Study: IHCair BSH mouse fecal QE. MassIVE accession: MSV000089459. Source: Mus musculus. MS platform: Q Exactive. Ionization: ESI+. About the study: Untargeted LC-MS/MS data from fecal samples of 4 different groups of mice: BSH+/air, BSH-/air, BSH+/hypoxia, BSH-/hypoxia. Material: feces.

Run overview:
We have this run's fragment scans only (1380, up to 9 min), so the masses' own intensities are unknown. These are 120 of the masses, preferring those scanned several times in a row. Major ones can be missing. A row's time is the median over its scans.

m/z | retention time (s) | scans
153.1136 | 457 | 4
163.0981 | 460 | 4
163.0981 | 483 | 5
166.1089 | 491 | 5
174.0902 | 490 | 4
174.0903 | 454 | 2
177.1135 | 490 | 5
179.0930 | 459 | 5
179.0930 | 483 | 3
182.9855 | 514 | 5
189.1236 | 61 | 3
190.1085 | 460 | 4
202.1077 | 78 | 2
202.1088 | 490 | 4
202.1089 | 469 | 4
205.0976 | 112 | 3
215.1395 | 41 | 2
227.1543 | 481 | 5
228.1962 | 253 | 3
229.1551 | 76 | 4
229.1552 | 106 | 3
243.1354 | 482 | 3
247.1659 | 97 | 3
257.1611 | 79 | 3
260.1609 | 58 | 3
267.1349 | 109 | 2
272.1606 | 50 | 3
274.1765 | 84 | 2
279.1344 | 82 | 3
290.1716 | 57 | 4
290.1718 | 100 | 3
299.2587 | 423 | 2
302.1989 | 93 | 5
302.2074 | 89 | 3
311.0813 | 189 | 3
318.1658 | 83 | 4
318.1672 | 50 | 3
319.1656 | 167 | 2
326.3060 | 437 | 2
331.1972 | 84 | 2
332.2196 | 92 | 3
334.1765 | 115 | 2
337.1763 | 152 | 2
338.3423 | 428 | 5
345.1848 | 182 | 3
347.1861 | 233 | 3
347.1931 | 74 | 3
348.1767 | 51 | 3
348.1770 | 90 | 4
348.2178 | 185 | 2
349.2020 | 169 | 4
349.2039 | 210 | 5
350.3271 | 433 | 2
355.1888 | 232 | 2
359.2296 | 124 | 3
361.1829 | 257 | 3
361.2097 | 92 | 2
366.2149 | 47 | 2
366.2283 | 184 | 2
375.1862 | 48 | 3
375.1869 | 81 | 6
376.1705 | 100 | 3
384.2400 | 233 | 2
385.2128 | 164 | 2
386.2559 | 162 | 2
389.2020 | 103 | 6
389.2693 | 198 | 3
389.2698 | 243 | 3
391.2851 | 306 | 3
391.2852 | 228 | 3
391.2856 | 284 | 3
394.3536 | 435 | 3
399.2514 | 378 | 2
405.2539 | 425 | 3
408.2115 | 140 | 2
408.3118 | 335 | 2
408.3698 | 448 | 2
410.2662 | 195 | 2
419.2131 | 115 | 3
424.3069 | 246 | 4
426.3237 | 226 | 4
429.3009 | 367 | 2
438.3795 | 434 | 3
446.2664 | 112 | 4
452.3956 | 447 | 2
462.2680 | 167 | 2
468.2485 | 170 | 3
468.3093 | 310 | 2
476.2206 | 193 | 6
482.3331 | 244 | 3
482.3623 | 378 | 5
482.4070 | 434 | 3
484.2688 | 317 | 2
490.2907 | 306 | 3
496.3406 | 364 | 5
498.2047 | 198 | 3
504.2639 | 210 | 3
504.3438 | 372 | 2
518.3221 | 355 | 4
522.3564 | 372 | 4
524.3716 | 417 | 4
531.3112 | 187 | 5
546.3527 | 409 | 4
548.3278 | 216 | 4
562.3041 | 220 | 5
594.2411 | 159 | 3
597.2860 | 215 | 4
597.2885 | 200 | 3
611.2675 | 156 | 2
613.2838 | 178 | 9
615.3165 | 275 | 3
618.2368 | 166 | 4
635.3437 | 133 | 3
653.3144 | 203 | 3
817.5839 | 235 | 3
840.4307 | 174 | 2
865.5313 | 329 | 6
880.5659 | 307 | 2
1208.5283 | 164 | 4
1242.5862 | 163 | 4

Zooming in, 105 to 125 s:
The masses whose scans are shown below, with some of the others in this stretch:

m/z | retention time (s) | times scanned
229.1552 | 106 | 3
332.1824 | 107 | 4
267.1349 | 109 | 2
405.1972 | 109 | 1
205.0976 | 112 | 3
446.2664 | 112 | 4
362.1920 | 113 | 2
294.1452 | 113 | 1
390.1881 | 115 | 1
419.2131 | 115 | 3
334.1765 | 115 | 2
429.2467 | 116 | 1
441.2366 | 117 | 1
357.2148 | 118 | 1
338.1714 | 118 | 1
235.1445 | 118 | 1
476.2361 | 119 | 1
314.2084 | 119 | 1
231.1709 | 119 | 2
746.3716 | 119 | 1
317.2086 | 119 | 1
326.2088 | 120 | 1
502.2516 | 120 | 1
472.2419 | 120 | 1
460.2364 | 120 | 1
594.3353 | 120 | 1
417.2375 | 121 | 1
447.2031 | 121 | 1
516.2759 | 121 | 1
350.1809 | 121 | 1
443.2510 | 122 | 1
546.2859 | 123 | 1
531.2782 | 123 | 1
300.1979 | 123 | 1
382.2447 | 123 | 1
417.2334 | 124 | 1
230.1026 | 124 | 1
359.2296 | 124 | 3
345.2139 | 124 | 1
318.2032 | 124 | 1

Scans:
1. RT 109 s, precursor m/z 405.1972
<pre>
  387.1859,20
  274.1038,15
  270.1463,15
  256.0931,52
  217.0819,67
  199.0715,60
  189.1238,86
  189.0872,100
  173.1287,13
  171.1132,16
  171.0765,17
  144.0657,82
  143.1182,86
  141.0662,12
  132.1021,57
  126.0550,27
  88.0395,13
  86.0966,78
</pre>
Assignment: Ion C16H29N4O8+, likely [M+H]+ of C16H28N4O8; structure open.
Annotated peaks: m/z 86.0966 C5H12N+ | m/z 88.0395 C3H6NO2+ | m/z 126.0550 C6H8NO2+ | m/z 132.1021 C6H14NO2+ | m/z 141.0662 C6H9N2O2+ | m/z 143.1182 C7H15N2O+ | m/z 144.0657 C6H10NO3+ | m/z 171.0765 C7H11N2O3+ | m/z 171.1132 C8H15N2O2+ | m/z 173.1287 C8H17N2O2+ | m/z 189.0872 C7H13N2O4+ | m/z 189.1238 C8H17N2O3+ | m/z 199.0715 C8H11N2O4+ | m/z 217.0819 C8H13N2O5+ | m/z 256.0931 C10H14N3O5+ | m/z 274.1038 C10H16N3O6+

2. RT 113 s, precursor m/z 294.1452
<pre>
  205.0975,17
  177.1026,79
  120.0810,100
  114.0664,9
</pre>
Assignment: Tentatively Gly-Phe-Ala, CC(NC(=O)C(Cc1ccccc1)NC(=O)CN)C(=O)O or a related isomer (C14H19N3O4, [M+H]+). Likely class: Carboxylic acids and derivatives.
Annotated peaks: m/z 114.0664 C4H8N3O+ | m/z 120.0810 C8H10N+ | m/z 177.1026 C10H13N2O+ | m/z 205.0975 C11H13N2O2+

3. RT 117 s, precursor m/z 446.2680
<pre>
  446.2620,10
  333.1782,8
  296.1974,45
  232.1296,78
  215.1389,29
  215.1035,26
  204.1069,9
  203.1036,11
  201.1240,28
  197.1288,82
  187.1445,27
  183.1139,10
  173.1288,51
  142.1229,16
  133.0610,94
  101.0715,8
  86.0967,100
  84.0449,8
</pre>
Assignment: Small ions: 173.1288 C8H17N2O2+, 142.1229 C8H16NO+, 101.0715 C4H9N2O+, 86.0967 C5H12N+, 84.0449 C4H6NO+. Possible markers: 86.0967 (leucine or isoleucine immonium).

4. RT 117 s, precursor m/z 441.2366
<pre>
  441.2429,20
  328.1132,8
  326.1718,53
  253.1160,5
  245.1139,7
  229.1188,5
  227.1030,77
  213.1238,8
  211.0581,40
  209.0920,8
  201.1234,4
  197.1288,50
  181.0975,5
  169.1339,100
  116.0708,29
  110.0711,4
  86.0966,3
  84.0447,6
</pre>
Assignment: Ion C20H33N4O7+, likely [M+H]+ of C20H32N4O7; structure open. Likely class: Polypeptides.
Annotated peaks: m/z 84.0447 C4H6NO+ | m/z 116.0708 C5H10NO2+ | m/z 169.1339 C9H17N2O+ | m/z 181.0975 C9H13N2O2+ | m/z 197.1288 C10H17N2O2+ | m/z 201.1234 C9H17N2O3+ | m/z 209.0920 C10H13N2O3+ | m/z 213.1238 C10H17N2O3+ | m/z 227.1030 C10H15N2O4+ | m/z 229.1188 C10H17N2O4+ | m/z 245.1139 C10H17N2O5+ | m/z 326.1718 C15H24N3O5+ | m/z 328.1132 C13H18N3O7+
Ranked candidates for C20H32N4O7 [M+H]+: CC(C)C(NC(=O)C1CCCN1)C(=O)NC(CCC(=O)O)C(=O)N1CCCC1C(=O)O (in silico) (0.22) | none of these (0.78)

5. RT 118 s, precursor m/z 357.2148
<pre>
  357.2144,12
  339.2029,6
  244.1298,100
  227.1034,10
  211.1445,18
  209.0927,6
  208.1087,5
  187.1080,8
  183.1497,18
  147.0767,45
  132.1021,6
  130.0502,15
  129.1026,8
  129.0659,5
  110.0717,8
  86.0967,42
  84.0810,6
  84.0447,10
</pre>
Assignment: Tentatively Ile-Pro-Gln, CCC(C)C(N)C(=O)N1CCCC1C(=O)NC(CCC(N)=O)C(=O)O or a related isomer (C16H28N4O5, [M+H]+).
Annotated peaks: m/z 84.0447 C4H6NO+ | m/z 84.0810 C5H10N+ | m/z 86.0967 C5H12N+ | m/z 110.0717 C5H8N3+ | m/z 129.0659 C5H9N2O2+ | m/z 129.1026 C6H13N2O+ | m/z 130.0502 C5H8NO3+ | m/z 132.1021 C6H14NO2+ | m/z 147.0767 C5H11N2O3+ | m/z 183.1497 C10H19N2O+ | m/z 187.1080 C8H15N2O3+ | m/z 208.1087 C10H14N3O2+ | m/z 209.0927 C10H13N2O3+ | m/z 211.1445 C11H19N2O2+ | m/z 227.1034 C10H15N2O4+ | m/z 244.1298 C10H18N3O4+ | m/z 339.2029 C16H27N4O4+ | m/z 357.2144 C16H29N4O5+ (precursor)
Ranked candidates for C16H28N4O5 [M+H]+: Ile-Pro-Gln, CCC(C)C(N)C(=O)N1CCCC1C(=O)NC(CCC(N)=O)C(=O)O (0.12) | Leu-Pro-Gln, CC(C)CC(N)C(=O)N1CCCC1C(=O)NC(CCC(N)=O)C(=O)O (0.12) | none of these (0.76)

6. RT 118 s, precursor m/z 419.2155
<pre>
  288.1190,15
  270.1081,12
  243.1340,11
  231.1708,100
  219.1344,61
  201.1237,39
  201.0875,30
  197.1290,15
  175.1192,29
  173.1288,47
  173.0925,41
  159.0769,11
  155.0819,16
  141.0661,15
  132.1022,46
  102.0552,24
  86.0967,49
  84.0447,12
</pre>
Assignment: Ion C17H31N4O8+, likely [M+H]+ of C17H30N4O8; structure open. This scan alone may not settle the call.
Annotated peaks: m/z 84.0447 C4H6NO+ | m/z 86.0967 C5H12N+ | m/z 102.0552 C4H8NO2+ | m/z 132.1022 C6H14NO2+ | m/z 141.0661 C6H9N2O2+ | m/z 155.0819 C7H11N2O2+ | m/z 159.0769 C6H11N2O3+ | m/z 173.0925 C7H13N2O3+ | m/z 173.1288 C8H17N2O2+ | m/z 175.1192 C6H15N4O2+ | m/z 197.1290 C10H17N2O2+ | m/z 201.0875 C8H13N2O4+ | m/z 201.1237 C9H17N2O3+ | m/z 219.1344 C9H19N2O4+ | m/z 231.1708 C11H23N2O3+ | m/z 243.1340 C11H19N2O4+ | m/z 270.1081 C11H16N3O5+ | m/z 288.1190 C11H18N3O6+
Ranked candidates for C17H30N4O8 [M+H]+: CC(C)CC(NC(=O)C(CO)NC(=O)C(CCC(=O)O)NC(=O)C(C)N)C(=O)O (in silico) (0.10) | CCC(C)C(NC(=O)C(CO)NC(=O)C(CCC(=O)O)NC(=O)C(C)N)C(=O)O (in silico) (0.03) | none of these (0.87)

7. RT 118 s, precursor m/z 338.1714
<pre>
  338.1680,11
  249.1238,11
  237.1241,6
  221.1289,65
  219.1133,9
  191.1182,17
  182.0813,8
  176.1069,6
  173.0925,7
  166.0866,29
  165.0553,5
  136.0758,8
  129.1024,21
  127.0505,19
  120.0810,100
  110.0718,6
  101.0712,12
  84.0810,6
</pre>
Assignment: Ion formula C16H24N3O5+; adduct and structure open.
Annotated peaks: m/z 84.0810 C5H10N+ | m/z 101.0712 C4H9N2O+ | m/z 110.0718 C5H8N3+ | m/z 120.0810 C8H10N+ | m/z 127.0505 C5H7N2O2+ | m/z 129.1024 C6H13N2O+ | m/z 136.0758 C8H10NO+ | m/z 165.0553 C9H9O3+ | m/z 166.0866 C9H12NO2+ | m/z 173.0925 C7H13N2O3+ | m/z 176.1069 C11H14NO+ | m/z 182.0813 C9H12NO3+ | m/z 191.1182 C11H15N2O+ | m/z 219.1133 C12H15N2O2+ | m/z 221.1289 C12H17N2O2+ | m/z 237.1241 C12H17N2O3+ | m/z 249.1238 C13H17N2O3+ | m/z 338.1680 C16H24N3O5+ (precursor)

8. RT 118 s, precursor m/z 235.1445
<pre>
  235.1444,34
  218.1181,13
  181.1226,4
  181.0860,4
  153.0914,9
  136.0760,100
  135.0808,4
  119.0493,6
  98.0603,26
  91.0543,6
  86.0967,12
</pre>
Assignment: Tentatively 2-amino-3-(4-hydroxyphenyl)-1-pyrrolidin-1-ylpropan-1-one, NC(Cc1ccc(O)cc1)C(=O)N1CCCC1 (C13H18N2O2, [M+H]+).
Annotated peaks: m/z 86.0967 C5H12N+ | m/z 91.0543 C7H7+ | m/z 98.0603 C5H8NO+ | m/z 119.0493 C8H7O+ | m/z 135.0808 C9H11O+ | m/z 136.0760 C8H10NO+ | m/z 153.0914 C9H13O2+ | m/z 218.1181 C13H16NO2+ | m/z 235.1444 C13H19N2O2+ (precursor)
Ranked candidates for C13H18N2O2 [M+H]+: 2-amino-3-(4-hydroxyphenyl)-1-pyrrolidin-1-ylpropan-1-one, NC(Cc1ccc(O)cc1)C(=O)N1CCCC1 (0.67) | none of these (0.33)

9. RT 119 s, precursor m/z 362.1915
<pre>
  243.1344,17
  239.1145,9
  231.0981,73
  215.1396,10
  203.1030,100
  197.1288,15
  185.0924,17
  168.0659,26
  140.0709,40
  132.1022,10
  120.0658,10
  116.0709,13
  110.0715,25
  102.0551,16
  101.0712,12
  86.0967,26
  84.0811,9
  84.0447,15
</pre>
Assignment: Ion C15H28N3O7+, likely [M+H]+ of C15H27N3O7; structure open.
Annotated peaks: m/z 84.0447 C4H6NO+ | m/z 84.0811 C5H10N+ | m/z 86.0967 C5H12N+ | m/z 101.0712 C4H9N2O+ | m/z 102.0551 C4H8NO2+ | m/z 110.0715 C5H8N3+ | m/z 116.0709 C5H10NO2+ | m/z 120.0658 C4H10NO3+ | m/z 132.1022 C6H14NO2+ | m/z 140.0709 C7H10NO2+ | m/z 168.0659 C8H10NO3+ | m/z 185.0924 C8H13N2O3+ | m/z 197.1288 C10H17N2O2+ | m/z 203.1030 C8H15N2O4+ | m/z 215.1396 C10H19N2O3+ | m/z 231.0981 C9H15N2O5+ | m/z 243.1344 C11H19N2O4+
Ranked candidates for C15H27N3O7 [M+H]+: Thr-Glu-Leu, CC(C)CC(NC(=O)C(CCC(=O)O)NC(=O)C(N)C(C)O)C(=O)O (0.25) | Thr-Glu-Ile, CCC(C)C(NC(=O)C(CCC(=O)O)NC(=O)C(N)C(C)O)C(=O)O (0.09) | none of these (0.66)

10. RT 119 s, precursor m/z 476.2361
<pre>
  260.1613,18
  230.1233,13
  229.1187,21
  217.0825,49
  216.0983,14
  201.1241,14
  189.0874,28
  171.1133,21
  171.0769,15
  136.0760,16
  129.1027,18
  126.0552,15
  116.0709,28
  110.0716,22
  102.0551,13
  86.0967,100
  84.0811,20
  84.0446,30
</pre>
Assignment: Small ions: 171.1133 C8H15N2O2+, 171.0769 C7H11N2O3+, 136.0760 C8H10NO+, 129.1027 C6H13N2O+, 126.0552 C6H8NO2+, 116.0709 C5H10NO2+, 110.0716 C5H8N3+, 102.0551 C4H8NO2+, 86.0967 C5H12N+, 84.0811 C5H10N+, 84.0446 C4H6NO+. Possible markers: 136.0760 (tyrosine immonium), 110.0716 (histidine immonium), 86.0967 (leucine or isoleucine immonium).

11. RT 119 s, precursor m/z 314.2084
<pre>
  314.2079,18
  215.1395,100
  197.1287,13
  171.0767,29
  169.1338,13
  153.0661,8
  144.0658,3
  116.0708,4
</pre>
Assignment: Tentatively Val-Pro-Val, CC(C)C(N)C(=O)N1CCCC1C(=O)NC(C(=O)O)C(C)C or a related isomer (C15H27N3O4, [M+H]+).
Annotated peaks: m/z 153.0661 C7H9N2O2+ | m/z 169.1338 C9H17N2O+ | m/z 171.0767 C7H11N2O3+ | m/z 197.1287 C10H17N2O2+ | m/z 215.1395 C10H19N2O3+ | m/z 314.2079 C15H28N3O4+ (precursor)

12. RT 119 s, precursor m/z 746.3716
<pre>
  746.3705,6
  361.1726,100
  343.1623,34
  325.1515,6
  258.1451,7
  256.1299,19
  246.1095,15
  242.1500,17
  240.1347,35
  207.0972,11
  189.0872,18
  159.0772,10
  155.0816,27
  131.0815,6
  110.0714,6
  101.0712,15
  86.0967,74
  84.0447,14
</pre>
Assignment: Small ions: 159.0772 C6H11N2O3+, 155.0816 C7H11N2O2+, 131.0815 C5H11N2O2+, 110.0714 C5H8N3+, 101.0712 C4H9N2O+, 86.0967 C5H12N+, 84.0447 C4H6NO+. Possible markers: 86.0967 (leucine or isoleucine immonium). Ranked ion formulas (unconfirmed): C34H56N3O15+, score 0.22.

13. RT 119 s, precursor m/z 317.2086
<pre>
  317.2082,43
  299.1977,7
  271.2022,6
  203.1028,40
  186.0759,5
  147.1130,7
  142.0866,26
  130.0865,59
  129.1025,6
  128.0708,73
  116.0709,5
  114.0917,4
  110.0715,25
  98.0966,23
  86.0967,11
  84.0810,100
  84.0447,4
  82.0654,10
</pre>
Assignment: Ion C15H29N2O5+, likely [M+H]+ of C15H28N2O5; structure open.
Annotated peaks: m/z 82.0654 C5H8N+ | m/z 84.0810 C5H10N+ | m/z 86.0967 C5H12N+ | m/z 98.0966 C6H12N+ | m/z 116.0709 C5H10NO2+ | m/z 128.0708 C6H10NO2+ | m/z 129.1025 C6H13N2O+ | m/z 130.0865 C6H12NO2+ | m/z 142.0866 C7H12NO2+ | m/z 147.1130 C6H15N2O2+ | m/z 186.0759 C8H12NO4+ | m/z 203.1028 C8H15N2O4+ | m/z 271.2022 C14H27N2O3+ | m/z 299.1977 C15H27N2O4+ | m/z 317.2082 C15H29N2O5+ (precursor)

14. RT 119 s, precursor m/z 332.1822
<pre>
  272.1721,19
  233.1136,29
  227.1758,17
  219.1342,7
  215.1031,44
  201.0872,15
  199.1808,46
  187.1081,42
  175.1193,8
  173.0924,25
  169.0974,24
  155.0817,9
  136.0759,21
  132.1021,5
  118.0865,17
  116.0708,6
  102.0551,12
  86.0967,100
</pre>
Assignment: Ion C14H26N3O6+, likely [M+H]+ of C14H25N3O6; structure open.
Annotated peaks: m/z 86.0967 C5H12N+ | m/z 102.0551 C4H8NO2+ | m/z 116.0708 C5H10NO2+ | m/z 118.0865 C5H12NO2+ | m/z 132.1021 C6H14NO2+ | m/z 136.0759 C8H10NO+ | m/z 155.0817 C7H11N2O2+ | m/z 169.0974 C8H13N2O2+ | m/z 173.0924 C7H13N2O3+ | m/z 187.1081 C8H15N2O3+ | m/z 199.1808 C11H23N2O+ | m/z 201.0872 C8H13N2O4+ | m/z 215.1031 C9H15N2O4+ | m/z 219.1342 C9H19N2O4+ | m/z 227.1758 C12H23N2O2+ | m/z 233.1136 C9H17N2O5+

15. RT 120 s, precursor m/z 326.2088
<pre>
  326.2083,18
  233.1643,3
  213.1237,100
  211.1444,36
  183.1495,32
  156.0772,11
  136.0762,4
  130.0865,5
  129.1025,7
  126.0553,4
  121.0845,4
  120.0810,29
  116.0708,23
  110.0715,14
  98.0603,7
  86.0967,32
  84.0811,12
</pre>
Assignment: Ion C16H28N3O4+, likely [M+H]+ of C16H27N3O4; structure open. Likely class: Polypeptides.
Annotated peaks: m/z 84.0811 C5H10N+ | m/z 86.0967 C5H12N+ | m/z 98.0603 C5H8NO+ | m/z 110.0715 C5H8N3+ | m/z 116.0708 C5H10NO2+ | m/z 120.0810 C8H10N+ | m/z 129.1025 C6H13N2O+ | m/z 130.0865 C6H12NO2+ | m/z 156.0772 C6H10N3O2+ | m/z 183.1495 C10H19N2O+ | m/z 211.1444 C11H19N2O2+ | m/z 213.1237 C10H17N2O3+ | m/z 326.2083 C16H28N3O4+ (precursor)
Ranked candidates for C16H27N3O4 [M+H]+: Ile-Pro-Pro, CCC(C)C(N)C(=O)N1CCCC1C(=O)N1CCCC1C(=O)O (0.47) | Leu-Pro-Pro, CC(C)CC(N)C(=O)N1CCCC1C(=O)N1CCCC1C(=O)O (0.32) | none of these (0.21)

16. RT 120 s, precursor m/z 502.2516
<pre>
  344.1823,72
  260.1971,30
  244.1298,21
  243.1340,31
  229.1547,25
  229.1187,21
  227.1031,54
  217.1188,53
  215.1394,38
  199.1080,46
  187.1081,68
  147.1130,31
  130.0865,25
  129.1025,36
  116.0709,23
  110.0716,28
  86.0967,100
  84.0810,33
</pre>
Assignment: Ion formula probably C21H36N5O9+. This spectrum alone may not be enough to confirm it.
Annotated peaks: m/z 84.0810 C5H10N+ | m/z 86.0967 C5H12N+ | m/z 110.0716 C5H8N3+ | m/z 116.0709 C5H10NO2+ | m/z 129.1025 C6H13N2O+ | m/z 130.0865 C6H12NO2+ | m/z 147.1130 C6H15N2O2+ | m/z 187.1081 C8H15N2O3+ | m/z 199.1080 C9H15N2O3+ | m/z 215.1394 C10H19N2O3+ | m/z 217.1188 C9H17N2O4+ | m/z 227.1031 C10H15N2O4+ | m/z 229.1187 C10H17N2O4+ | m/z 229.1547 C11H21N2O3+ | m/z 243.1340 C11H19N2O4+ | m/z 244.1298 C10H18N3O4+ | m/z 260.1971 C12H26N3O3+ | m/z 344.1823 C15H26N3O6+

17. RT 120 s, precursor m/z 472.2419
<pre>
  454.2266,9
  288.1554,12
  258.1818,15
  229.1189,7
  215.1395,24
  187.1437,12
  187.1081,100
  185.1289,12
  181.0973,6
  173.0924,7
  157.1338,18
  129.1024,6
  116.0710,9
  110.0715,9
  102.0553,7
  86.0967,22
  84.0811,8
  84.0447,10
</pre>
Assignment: Small ions: 173.0924 C7H13N2O3+, 157.1338 C8H17N2O+, 129.1024 C6H13N2O+, 116.0710 C5H10NO2+, 110.0715 C5H8N3+, 102.0553 C4H8NO2+, 86.0967 C5H12N+, 84.0811 C5H10N+, 84.0447 C4H6NO+. Possible markers: 86.0967 (leucine or isoleucine immonium).

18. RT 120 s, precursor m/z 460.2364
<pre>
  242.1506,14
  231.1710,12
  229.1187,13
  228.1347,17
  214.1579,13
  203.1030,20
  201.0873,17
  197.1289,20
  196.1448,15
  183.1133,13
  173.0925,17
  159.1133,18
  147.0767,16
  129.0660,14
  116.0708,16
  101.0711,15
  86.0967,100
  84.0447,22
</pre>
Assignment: Small ions: 173.0925 C7H13N2O3+, 159.1133 C7H15N2O2+, 147.0767 C5H11N2O3+, 129.0660 C5H9N2O2+, 116.0708 C5H10NO2+, 101.0711 C4H9N2O+, 86.0967 C5H12N+, 84.0447 C4H6NO+. Possible markers: 86.0967 (leucine or isoleucine immonium), 84.0447 (glutamate or glutamine fragment).

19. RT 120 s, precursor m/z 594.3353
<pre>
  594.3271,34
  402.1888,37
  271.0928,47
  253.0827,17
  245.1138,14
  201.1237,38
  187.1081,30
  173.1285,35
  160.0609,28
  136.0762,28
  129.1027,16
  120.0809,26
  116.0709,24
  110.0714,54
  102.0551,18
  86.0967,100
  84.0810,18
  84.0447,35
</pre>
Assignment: Small ions: 160.0609 C6H10NO4+, 136.0762 C8H10NO+, 129.1027 C6H13N2O+, 120.0809 C8H10N+, 116.0709 C5H10NO2+, 110.0714 C5H8N3+, 102.0551 C4H8NO2+, 86.0967 C5H12N+, 84.0810 C5H10N+, 84.0447 C4H6NO+. Possible markers: 136.0762 (tyrosine immonium), 120.0809 (phenylalanine immonium), 110.0714 (histidine immonium).

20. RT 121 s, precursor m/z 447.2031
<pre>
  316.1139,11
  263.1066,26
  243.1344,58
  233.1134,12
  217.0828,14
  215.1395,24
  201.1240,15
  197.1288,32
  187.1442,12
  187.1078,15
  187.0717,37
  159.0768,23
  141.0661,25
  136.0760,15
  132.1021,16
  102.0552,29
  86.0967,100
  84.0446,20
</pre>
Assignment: Small ions: 159.0768 C6H11N2O3+, 141.0661 C6H9N2O2+, 136.0760 C8H10NO+, 132.1021 C6H14NO2+, 102.0552 C4H8NO2+, 86.0967 C5H12N+, 84.0446 C4H6NO+. Possible markers: 86.0967 (leucine or isoleucine immonium), 84.0446 (glutamate or glutamine fragment). Ranked ion formulas (unconfirmed): C25H27N4O4+, score 0.45.

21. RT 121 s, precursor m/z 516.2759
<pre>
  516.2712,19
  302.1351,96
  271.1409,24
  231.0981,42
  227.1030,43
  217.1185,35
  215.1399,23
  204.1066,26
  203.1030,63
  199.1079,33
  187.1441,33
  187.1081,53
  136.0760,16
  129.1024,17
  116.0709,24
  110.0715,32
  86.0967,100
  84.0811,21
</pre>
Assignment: Small ions: 136.0760 C8H10NO+, 129.1024 C6H13N2O+, 116.0709 C5H10NO2+, 110.0715 C5H8N3+, 86.0967 C5H12N+, 84.0811 C5H10N+. Possible markers: 136.0760 (tyrosine immonium), 110.0715 (histidine immonium), 86.0967 (leucine or isoleucine immonium).

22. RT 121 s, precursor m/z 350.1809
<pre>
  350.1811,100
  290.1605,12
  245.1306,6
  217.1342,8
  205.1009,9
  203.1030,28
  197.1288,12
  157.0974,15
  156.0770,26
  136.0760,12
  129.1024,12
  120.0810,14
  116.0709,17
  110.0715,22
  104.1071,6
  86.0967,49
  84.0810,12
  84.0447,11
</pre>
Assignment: Losses from the precursor: C2H4O2 to 290.1605. Small ions: 157.0974 C7H13N2O2+, 156.0770 C6H10N3O2+, 136.0760 C8H10NO+, 129.1024 C6H13N2O+, 120.0810 C8H10N+, 116.0709 C5H10NO2+, 110.0715 C5H8N3+, 104.1071 C5H14NO+, 86.0967 C5H12N+, 84.0810 C5H10N+, 84.0447 C4H6NO+. Possible markers: 136.0760 (tyrosine immonium), 120.0810 (phenylalanine immonium), 110.0715 (histidine immonium).

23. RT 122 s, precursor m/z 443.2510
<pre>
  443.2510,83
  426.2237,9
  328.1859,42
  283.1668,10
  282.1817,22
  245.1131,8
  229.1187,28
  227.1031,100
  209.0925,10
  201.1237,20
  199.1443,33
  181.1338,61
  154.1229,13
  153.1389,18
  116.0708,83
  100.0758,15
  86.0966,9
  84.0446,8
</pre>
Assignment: Ion C20H35N4O7+, likely [M+H]+ of C20H34N4O7; structure open.
Annotated peaks: m/z 84.0446 C4H6NO+ | m/z 86.0966 C5H12N+ | m/z 100.0758 C5H10NO+ | m/z 116.0708 C5H10NO2+ | m/z 153.1389 C9H17N2+ | m/z 154.1229 C9H16NO+ | m/z 181.1338 C10H17N2O+ | m/z 199.1443 C10H19N2O2+ | m/z 201.1237 C9H17N2O3+ | m/z 209.0925 C10H13N2O3+ | m/z 227.1031 C10H15N2O4+ | m/z 229.1187 C10H17N2O4+ | m/z 245.1131 C10H17N2O5+ | m/z 282.1817 C14H24N3O3+ | m/z 283.1668 C14H23N2O4+ | m/z 328.1859 C15H26N3O5+ | m/z 426.2237 C20H32N3O7+ | m/z 443.2510 C20H35N4O7+ (precursor)

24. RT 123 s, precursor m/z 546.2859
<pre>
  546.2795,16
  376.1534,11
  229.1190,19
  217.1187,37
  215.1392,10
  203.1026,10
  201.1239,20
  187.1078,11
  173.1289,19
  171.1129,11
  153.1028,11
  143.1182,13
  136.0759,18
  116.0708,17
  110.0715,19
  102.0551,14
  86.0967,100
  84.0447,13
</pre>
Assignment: Small ions: 173.1289 C8H17N2O2+, 153.1028 C8H13N2O+, 143.1182 C7H15N2O+, 136.0759 C8H10NO+, 116.0708 C5H10NO2+, 110.0715 C5H8N3+, 102.0551 C4H8NO2+, 86.0967 C5H12N+, 84.0447 C4H6NO+. Possible markers: 136.0759 (tyrosine immonium), 110.0715 (histidine immonium), 86.0967 (leucine or isoleucine immonium). Ranked ion formulas (unconfirmed): C25H44N3O8S+, score 0.27.

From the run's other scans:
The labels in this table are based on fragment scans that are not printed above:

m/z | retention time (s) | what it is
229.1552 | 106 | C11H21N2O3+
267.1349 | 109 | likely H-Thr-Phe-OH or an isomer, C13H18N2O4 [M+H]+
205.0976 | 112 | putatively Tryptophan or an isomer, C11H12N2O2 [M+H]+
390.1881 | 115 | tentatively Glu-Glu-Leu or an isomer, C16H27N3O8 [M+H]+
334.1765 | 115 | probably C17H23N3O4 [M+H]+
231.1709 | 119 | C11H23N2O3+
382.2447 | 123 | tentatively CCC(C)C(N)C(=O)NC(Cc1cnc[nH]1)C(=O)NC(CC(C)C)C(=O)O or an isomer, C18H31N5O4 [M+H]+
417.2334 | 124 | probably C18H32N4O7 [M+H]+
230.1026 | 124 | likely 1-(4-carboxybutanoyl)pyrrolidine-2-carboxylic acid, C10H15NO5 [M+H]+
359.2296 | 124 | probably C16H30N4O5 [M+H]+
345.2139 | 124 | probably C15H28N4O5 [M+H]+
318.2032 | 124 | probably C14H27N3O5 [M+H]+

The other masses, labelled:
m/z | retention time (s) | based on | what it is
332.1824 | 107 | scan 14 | probably C14H25N3O6 [M+H]+
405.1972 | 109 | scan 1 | probably C16H28N4O8 [M+H]+
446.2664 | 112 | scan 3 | not assigned
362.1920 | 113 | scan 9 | probably C15H27N3O7 [M+H]+
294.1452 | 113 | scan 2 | tentatively Gly-Phe-Ala or an isomer, C14H19N3O4 [M+H]+
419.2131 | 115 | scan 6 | probably C17H30N4O8 [M+H]+
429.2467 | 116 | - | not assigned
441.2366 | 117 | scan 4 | probably C20H32N4O7 [M+H]+
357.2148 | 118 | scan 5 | tentatively Ile-Pro-Gln or an isomer, C16H28N4O5 [M+H]+
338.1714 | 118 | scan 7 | C16H24N3O5+
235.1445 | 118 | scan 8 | tentatively 2-amino-3-(4-hydroxyphenyl)-1-pyrrolidin-1-ylpropan-1-one, C13H18N2O2 [M+H]+
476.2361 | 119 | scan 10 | not assigned
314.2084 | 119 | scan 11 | tentatively Val-Pro-Val or an isomer, C15H27N3O4 [M+H]+
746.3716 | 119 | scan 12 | not assigned
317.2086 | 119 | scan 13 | probably C15H28N2O5 [M+H]+
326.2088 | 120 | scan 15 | probably C16H27N3O4 [M+H]+
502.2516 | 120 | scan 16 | tentatively C21H36N5O9+
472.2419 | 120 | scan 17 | not assigned
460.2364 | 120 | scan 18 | not assigned
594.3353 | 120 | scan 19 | not assigned
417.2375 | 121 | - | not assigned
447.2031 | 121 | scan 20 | not assigned
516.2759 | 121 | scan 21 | not assigned
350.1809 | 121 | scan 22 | not assigned
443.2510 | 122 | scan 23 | probably C20H34N4O7 [M+H]+
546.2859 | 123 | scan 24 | not assigned
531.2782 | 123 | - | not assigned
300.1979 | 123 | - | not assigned